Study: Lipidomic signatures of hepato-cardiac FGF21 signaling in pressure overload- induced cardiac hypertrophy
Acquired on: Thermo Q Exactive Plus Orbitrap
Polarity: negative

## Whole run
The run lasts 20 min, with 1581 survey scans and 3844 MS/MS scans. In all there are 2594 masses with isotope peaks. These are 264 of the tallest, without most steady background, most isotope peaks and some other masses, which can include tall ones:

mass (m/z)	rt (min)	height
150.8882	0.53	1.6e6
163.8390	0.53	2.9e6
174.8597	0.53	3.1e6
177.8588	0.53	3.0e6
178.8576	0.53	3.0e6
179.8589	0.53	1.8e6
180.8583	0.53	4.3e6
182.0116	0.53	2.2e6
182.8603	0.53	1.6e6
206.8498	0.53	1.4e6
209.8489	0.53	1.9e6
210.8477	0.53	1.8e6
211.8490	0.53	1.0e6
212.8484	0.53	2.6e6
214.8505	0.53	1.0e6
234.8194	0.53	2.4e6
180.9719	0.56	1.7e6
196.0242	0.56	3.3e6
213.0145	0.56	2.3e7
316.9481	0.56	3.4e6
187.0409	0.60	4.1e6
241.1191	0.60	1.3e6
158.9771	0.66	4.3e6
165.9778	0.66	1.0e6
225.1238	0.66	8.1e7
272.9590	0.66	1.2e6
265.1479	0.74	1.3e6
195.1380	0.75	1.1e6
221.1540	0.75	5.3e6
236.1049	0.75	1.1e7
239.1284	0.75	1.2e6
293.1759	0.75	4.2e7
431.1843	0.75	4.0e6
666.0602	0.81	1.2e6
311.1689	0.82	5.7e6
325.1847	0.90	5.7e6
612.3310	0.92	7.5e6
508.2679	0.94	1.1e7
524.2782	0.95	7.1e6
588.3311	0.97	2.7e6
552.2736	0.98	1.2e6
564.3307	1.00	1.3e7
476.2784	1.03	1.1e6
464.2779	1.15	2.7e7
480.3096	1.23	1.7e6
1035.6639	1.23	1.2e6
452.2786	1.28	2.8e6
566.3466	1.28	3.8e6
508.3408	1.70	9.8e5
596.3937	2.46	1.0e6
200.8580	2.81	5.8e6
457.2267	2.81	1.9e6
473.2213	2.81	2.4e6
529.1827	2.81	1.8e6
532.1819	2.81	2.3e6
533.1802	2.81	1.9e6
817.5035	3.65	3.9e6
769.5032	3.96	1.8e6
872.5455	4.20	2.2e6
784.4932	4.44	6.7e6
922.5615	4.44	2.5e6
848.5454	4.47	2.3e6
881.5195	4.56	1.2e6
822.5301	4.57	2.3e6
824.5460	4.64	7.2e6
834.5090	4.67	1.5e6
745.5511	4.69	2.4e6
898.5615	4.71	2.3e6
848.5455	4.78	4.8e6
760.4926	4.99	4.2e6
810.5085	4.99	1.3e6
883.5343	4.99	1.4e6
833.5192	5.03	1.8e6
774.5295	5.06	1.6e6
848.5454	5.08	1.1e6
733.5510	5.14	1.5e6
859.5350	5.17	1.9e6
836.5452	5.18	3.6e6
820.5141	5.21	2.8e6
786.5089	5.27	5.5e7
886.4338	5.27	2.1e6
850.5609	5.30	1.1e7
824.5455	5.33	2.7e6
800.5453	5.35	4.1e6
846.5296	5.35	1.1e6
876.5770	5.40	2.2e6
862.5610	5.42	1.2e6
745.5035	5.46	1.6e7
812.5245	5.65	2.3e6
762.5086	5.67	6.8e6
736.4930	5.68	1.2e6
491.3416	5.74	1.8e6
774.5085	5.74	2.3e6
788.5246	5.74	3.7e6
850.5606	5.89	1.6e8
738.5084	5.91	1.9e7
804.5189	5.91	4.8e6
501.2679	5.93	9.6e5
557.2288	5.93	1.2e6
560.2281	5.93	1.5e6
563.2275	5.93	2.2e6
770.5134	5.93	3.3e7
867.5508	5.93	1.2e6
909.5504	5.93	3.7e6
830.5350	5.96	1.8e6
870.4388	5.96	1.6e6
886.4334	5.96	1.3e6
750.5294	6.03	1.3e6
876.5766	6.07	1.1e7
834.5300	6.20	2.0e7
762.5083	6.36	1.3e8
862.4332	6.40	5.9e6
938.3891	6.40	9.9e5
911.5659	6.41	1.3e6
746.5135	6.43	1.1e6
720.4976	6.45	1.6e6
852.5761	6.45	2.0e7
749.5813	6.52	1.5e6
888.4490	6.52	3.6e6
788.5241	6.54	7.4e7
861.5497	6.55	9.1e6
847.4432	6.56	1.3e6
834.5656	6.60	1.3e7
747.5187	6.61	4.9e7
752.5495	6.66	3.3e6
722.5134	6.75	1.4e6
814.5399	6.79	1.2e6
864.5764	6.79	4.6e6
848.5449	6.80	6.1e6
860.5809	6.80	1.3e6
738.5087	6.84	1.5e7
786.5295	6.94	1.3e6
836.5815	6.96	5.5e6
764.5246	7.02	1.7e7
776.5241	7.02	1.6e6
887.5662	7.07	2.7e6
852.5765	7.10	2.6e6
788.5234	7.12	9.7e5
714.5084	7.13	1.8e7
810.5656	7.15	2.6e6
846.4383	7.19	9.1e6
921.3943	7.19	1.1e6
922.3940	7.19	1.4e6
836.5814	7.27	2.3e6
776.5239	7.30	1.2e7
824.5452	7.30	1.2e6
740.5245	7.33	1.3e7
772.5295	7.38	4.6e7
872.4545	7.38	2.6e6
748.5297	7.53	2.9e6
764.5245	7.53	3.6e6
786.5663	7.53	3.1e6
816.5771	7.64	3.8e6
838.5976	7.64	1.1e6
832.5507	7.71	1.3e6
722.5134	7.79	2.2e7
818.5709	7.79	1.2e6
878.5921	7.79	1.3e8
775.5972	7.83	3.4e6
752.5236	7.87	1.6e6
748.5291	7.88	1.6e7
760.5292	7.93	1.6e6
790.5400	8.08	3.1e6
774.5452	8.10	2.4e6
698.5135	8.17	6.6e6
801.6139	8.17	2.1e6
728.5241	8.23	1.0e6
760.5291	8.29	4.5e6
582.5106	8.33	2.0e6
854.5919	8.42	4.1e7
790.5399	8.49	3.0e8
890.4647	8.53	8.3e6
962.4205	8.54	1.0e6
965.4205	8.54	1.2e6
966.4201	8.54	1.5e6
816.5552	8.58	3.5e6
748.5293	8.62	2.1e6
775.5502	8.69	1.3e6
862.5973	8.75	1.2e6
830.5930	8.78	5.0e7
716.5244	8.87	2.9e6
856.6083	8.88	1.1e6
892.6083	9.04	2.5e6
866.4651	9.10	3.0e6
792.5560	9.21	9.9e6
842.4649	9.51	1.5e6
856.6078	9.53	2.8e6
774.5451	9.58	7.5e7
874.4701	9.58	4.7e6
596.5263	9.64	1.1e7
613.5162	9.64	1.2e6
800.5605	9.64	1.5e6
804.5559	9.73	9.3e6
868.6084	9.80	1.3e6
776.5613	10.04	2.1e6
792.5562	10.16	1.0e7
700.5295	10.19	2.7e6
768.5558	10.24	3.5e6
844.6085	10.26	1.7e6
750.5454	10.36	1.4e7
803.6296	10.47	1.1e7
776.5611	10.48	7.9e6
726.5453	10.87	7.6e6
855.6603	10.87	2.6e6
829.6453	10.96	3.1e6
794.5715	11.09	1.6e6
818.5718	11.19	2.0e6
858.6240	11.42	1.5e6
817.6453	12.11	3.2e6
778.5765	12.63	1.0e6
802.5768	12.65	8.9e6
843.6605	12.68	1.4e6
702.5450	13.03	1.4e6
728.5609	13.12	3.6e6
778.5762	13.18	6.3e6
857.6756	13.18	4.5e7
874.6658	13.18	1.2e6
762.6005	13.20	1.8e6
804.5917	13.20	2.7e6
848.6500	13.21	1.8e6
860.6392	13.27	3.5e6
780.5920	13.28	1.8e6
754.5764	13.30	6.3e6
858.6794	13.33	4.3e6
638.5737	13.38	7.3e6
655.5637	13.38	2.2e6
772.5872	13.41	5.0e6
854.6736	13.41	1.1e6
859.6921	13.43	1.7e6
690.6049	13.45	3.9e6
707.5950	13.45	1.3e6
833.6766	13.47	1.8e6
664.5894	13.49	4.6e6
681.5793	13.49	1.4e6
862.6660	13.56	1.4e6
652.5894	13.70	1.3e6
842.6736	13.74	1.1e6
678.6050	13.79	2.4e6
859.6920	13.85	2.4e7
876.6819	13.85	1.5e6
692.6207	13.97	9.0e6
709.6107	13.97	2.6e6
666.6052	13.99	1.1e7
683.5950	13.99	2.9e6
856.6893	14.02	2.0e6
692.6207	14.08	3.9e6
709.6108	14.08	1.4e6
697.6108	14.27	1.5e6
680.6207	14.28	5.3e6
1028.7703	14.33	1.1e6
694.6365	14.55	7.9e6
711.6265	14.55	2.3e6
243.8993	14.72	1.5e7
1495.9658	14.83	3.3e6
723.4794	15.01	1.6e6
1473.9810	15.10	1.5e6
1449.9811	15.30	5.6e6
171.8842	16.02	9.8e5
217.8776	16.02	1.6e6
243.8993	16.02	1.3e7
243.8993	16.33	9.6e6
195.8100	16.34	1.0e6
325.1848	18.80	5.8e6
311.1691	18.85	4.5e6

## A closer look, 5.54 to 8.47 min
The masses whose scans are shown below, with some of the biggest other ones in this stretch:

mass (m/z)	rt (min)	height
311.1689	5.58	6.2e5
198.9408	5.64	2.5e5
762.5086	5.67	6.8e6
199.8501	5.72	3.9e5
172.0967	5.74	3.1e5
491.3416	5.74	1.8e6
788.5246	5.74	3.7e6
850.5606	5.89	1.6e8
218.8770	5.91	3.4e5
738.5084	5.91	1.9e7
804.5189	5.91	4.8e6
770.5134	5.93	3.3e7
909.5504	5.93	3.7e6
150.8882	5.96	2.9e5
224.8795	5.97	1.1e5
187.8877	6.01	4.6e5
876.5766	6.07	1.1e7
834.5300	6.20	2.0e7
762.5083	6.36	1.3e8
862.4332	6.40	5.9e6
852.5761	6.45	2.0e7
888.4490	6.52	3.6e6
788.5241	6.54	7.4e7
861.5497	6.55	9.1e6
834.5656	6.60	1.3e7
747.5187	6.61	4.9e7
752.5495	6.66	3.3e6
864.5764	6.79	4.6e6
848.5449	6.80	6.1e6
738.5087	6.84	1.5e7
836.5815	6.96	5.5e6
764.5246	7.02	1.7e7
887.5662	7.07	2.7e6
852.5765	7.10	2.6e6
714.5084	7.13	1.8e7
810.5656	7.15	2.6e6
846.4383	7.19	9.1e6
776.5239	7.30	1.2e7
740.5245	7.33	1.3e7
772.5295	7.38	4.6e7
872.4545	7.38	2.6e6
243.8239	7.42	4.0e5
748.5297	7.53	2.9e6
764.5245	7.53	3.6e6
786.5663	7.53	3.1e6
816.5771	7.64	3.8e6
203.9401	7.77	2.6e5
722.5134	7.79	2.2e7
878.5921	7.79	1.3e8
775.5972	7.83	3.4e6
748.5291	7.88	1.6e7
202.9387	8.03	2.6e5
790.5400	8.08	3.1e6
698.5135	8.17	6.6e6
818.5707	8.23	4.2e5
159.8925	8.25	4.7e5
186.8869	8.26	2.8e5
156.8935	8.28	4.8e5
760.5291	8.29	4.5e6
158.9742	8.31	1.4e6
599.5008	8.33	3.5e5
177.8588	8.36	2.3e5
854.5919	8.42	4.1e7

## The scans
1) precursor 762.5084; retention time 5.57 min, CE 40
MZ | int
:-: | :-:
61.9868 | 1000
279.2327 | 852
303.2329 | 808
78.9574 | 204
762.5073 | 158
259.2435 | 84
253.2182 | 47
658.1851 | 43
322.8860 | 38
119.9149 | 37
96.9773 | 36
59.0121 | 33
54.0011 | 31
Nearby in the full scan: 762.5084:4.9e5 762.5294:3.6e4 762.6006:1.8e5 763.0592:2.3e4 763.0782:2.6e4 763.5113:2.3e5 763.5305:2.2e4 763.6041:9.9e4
Ion formula C43H73NO8P-; adduct and structure open. Class: Glycerophospholipids.
Fragment ions:
259.2435 = C19H31-
279.2327 = C18H31O2-
303.2329 = C20H31O2-
762.5073 = C43H73NO8P- precursor

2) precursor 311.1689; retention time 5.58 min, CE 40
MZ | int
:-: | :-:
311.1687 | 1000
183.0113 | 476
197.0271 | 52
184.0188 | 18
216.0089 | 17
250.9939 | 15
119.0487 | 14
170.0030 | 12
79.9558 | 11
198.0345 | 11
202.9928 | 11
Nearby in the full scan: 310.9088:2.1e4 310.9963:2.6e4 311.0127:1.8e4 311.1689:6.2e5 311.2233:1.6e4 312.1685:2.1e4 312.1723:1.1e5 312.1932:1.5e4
Ion formula probably C17H27O3S-. The call may need more than this one scan.
Fragment ions:
183.0113 = C8H7O3S-
197.0271 = C9H9O3S-
311.1687 = C17H27O3S- precursor
Ranked candidates for C17H28O3S [M-H]-:
4-undecan-3-ylbenzenesulfonic acid, CCCCCCCCC(CC)c1ccc(S(=O)(=O)O)cc1 0.09
4-undecan-6-ylbenzenesulfonic acid, CCCCCC(CCCCC)c1ccc(S(=O)(=O)O)cc1 0.08
C11-LAS, CCCCCCC(CCCC)c1ccc(S(=O)(=O)O)cc1 0.05
4-undecan-2-ylbenzenesulfonic acid, CCCCCCCCCC(C)c1ccc(S(=O)(=O)O)cc1 0.05
something else 0.73

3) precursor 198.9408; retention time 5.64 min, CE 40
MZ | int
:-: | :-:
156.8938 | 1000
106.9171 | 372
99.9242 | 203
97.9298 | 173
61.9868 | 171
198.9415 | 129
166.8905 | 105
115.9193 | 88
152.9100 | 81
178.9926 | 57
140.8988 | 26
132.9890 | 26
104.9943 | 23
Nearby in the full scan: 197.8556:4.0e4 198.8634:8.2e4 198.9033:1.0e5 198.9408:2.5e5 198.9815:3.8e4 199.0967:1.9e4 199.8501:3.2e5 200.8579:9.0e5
Likely inorganic or metal-containing ion. The spectrum may be mixed.

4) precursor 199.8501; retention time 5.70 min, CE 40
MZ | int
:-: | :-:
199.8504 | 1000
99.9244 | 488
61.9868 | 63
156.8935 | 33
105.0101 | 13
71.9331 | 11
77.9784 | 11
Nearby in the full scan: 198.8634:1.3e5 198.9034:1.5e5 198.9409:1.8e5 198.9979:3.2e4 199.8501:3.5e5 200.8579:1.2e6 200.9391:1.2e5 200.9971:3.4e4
Likely inorganic or metal-containing ion.

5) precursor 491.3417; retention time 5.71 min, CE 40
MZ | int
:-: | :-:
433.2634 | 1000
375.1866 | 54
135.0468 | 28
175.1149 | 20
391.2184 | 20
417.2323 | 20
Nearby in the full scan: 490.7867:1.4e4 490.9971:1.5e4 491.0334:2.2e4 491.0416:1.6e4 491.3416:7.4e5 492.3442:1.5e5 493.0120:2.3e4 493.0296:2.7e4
Candidate ion formulas, none certain: C26H51O6S-, score 0.37. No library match.

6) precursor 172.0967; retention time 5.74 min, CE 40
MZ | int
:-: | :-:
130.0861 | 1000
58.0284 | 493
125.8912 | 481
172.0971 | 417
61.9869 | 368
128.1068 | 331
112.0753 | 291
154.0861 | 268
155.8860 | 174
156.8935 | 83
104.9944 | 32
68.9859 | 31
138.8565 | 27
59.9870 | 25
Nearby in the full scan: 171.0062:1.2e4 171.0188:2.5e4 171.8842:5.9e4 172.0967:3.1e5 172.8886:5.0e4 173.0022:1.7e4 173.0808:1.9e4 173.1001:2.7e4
Ion formula probably C8H14NO3-.

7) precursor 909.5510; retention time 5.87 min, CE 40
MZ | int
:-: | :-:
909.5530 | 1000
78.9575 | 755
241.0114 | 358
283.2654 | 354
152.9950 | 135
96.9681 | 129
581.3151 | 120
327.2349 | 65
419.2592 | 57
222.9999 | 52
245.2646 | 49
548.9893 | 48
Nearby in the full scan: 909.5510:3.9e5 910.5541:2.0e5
Ion formula C49H82O13P-; adduct and structure open. A better scan would help confirm this.

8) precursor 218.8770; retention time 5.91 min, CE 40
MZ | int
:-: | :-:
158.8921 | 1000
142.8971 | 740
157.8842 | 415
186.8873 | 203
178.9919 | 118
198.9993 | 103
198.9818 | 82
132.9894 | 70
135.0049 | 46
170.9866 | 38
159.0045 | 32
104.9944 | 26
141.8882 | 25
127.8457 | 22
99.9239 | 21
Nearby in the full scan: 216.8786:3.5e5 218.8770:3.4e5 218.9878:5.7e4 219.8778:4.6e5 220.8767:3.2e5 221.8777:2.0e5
Likely inorganic or metal-containing ion.

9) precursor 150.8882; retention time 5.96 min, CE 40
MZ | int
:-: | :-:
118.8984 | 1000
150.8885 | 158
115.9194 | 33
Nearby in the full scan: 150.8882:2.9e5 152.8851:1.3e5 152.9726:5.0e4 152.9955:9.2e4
Likely inorganic or metal-containing ion. A better scan would help confirm this.

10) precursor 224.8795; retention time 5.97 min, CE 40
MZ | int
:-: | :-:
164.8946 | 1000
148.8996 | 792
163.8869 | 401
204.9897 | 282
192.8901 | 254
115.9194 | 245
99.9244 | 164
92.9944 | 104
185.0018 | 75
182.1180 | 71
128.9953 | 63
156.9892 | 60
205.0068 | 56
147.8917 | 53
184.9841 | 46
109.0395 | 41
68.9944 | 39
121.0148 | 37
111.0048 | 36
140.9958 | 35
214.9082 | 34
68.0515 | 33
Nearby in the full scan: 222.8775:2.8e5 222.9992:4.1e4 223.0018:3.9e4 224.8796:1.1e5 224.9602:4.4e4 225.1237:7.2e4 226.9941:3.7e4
Likely inorganic or metal-containing ion. The spectrum may be mixed.

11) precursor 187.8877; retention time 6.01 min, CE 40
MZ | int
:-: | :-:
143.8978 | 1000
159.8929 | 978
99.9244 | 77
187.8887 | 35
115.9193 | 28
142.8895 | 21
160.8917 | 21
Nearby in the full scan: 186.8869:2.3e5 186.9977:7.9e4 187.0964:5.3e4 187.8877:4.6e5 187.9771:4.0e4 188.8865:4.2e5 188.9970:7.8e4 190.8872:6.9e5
Likely inorganic or metal-containing ion.

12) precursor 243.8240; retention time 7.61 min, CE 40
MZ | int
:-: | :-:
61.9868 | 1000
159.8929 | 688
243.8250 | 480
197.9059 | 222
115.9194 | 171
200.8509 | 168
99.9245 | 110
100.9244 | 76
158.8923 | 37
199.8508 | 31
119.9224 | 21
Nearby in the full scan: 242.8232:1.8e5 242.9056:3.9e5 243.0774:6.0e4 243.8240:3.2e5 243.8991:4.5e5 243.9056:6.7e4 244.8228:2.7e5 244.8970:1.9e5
Likely inorganic or metal-containing ion. The spectrum may be mixed.

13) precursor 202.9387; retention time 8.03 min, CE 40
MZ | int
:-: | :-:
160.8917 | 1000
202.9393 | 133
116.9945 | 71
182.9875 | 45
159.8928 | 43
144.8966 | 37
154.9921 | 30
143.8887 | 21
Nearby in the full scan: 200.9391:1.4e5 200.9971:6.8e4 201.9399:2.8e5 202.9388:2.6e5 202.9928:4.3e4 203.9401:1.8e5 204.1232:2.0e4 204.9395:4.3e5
Likely inorganic or metal-containing ion.

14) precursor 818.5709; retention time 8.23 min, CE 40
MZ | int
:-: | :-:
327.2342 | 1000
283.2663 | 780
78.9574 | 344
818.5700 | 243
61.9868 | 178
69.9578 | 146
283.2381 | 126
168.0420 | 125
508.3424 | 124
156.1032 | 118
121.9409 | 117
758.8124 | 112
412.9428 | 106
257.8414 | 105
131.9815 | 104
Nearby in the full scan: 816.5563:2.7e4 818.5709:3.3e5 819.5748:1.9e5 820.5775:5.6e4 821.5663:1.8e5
Ion formula C47H81NO8P-; adduct and structure open.

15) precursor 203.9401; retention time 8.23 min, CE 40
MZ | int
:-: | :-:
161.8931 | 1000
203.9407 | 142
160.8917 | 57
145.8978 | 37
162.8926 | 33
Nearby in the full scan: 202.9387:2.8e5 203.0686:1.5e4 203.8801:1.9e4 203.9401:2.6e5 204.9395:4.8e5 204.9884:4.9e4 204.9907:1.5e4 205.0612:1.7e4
Likely inorganic or metal-containing ion.

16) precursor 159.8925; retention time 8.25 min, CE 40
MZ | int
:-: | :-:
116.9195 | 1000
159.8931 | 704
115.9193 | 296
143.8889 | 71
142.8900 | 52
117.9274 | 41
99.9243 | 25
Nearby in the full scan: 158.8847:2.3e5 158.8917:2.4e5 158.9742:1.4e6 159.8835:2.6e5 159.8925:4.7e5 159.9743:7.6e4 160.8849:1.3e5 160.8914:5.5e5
Likely inorganic or metal-containing ion.

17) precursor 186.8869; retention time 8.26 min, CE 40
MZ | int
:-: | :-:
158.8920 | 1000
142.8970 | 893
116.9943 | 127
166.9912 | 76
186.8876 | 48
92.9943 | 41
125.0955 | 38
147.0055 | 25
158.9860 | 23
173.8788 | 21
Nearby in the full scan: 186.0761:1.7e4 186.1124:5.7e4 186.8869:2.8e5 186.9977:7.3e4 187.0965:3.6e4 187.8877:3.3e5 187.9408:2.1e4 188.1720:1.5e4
Likely inorganic or metal-containing ion.

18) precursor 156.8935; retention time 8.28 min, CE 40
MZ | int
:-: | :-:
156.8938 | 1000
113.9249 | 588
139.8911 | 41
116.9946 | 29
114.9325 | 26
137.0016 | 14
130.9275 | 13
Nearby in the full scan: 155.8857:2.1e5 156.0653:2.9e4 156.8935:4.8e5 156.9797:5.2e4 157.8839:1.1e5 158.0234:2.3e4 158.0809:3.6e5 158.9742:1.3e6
Likely inorganic or metal-containing ion.

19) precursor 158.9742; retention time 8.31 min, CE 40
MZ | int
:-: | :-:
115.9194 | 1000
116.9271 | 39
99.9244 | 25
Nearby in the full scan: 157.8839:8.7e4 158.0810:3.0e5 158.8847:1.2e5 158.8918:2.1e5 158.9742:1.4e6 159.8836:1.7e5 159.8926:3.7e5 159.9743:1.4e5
Likely inorganic or metal-containing ion.

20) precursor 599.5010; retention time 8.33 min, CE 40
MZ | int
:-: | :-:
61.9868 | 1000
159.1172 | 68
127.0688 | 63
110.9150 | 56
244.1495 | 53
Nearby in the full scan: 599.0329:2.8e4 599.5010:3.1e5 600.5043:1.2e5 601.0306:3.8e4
Likely inorganic or metal-containing ion.

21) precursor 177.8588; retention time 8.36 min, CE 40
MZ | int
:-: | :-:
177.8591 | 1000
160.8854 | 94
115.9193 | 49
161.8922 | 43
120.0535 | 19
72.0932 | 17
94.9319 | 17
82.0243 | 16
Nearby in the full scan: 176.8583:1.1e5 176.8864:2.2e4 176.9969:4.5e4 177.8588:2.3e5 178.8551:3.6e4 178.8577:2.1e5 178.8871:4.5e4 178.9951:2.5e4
Likely inorganic or metal-containing ion. A better scan would help confirm this.

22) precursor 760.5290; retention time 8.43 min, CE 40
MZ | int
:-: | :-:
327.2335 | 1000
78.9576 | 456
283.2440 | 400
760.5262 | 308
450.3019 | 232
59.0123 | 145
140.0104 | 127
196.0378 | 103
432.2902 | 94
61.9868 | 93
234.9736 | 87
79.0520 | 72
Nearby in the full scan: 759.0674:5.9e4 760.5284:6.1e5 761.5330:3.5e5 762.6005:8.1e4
Ion formula probably C44H75NO7P-. The call may need more than this one scan.
Fragment ions:
140.0104 = C6H4O4-•
196.0378 = C5H11NO5P-
327.2335 = C22H31O2-
450.3019 = C29H40NO3-
760.5262 = C44H75NO7P- precursor

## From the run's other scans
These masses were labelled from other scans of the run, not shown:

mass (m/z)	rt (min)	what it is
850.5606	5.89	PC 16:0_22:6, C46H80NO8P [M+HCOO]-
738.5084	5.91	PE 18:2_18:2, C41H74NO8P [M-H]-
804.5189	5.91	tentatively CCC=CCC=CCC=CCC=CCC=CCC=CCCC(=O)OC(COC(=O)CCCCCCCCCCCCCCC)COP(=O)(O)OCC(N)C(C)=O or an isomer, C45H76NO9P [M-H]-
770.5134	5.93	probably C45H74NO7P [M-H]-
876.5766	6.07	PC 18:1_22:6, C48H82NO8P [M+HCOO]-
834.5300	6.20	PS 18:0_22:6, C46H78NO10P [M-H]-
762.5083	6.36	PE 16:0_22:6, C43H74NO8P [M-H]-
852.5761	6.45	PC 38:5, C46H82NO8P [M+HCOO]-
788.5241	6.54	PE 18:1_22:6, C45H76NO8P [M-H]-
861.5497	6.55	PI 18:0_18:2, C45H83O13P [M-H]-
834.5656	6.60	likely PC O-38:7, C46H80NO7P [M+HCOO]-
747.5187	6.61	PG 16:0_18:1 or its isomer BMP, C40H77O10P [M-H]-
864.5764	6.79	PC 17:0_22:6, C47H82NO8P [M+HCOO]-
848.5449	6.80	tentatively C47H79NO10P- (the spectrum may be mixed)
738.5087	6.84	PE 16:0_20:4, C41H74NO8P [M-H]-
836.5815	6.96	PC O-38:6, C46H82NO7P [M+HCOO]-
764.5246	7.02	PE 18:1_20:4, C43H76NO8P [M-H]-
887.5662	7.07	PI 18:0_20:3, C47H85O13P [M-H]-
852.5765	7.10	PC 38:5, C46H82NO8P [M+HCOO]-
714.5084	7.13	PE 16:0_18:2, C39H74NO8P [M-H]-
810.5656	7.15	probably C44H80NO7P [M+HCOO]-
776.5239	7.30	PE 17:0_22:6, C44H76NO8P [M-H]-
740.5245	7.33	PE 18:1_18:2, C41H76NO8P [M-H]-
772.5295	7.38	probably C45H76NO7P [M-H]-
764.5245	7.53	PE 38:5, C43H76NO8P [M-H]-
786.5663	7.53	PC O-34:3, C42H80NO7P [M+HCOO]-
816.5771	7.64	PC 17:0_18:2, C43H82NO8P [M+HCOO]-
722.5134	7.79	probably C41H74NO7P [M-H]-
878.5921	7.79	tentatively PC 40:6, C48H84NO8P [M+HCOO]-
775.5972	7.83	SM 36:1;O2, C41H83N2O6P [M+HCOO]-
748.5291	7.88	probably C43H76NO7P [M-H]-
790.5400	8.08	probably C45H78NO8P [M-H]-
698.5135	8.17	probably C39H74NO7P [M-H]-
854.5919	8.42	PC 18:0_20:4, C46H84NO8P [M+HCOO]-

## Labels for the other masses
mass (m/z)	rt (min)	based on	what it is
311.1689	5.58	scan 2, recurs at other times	tentatively C17H27O3S- (perhaps background, or a peak's tail)
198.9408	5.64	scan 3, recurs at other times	probably an inorganic or metal-containing ion (perhaps background, or a peak's tail)
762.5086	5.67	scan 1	C43H73NO8P-
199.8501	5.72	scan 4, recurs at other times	probably an inorganic or metal-containing ion (perhaps background, or a peak's tail)
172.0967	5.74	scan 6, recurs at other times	tentatively C8H14NO3- (perhaps background, or a peak's tail)
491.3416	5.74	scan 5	not assigned
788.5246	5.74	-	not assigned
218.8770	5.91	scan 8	probably an inorganic or metal-containing ion
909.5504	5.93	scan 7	probably C49H82O13P-
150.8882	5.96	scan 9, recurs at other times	probably an inorganic or metal-containing ion (perhaps background, or a peak's tail)
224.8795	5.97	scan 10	probably an inorganic or metal-containing ion
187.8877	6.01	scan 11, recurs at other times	probably an inorganic or metal-containing ion (perhaps background, or a peak's tail)
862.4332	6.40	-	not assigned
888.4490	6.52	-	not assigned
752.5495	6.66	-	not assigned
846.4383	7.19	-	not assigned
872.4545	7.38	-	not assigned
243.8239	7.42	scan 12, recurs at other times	probably an inorganic or metal-containing ion (perhaps background, or a peak's tail)
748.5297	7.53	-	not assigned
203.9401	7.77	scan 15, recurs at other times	probably an inorganic or metal-containing ion (perhaps background, or a peak's tail)
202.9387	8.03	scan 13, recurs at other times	probably an inorganic or metal-containing ion (perhaps background, or a peak's tail)
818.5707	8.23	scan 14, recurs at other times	probably C47H81NO8P- (perhaps background, or a peak's tail)
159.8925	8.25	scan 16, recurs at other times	probably an inorganic or metal-containing ion (perhaps background, or a peak's tail)
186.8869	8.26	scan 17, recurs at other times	probably an inorganic or metal-containing ion (perhaps background, or a peak's tail)
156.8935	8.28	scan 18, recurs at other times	probably an inorganic or metal-containing ion (perhaps background, or a peak's tail)
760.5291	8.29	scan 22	tentatively C44H75NO7P-
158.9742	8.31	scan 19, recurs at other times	probably an inorganic or metal-containing ion (perhaps background, or a peak's tail)
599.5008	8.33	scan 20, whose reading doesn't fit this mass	not assigned
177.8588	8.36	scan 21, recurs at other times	probably an inorganic or metal-containing ion (perhaps background, or a peak's tail)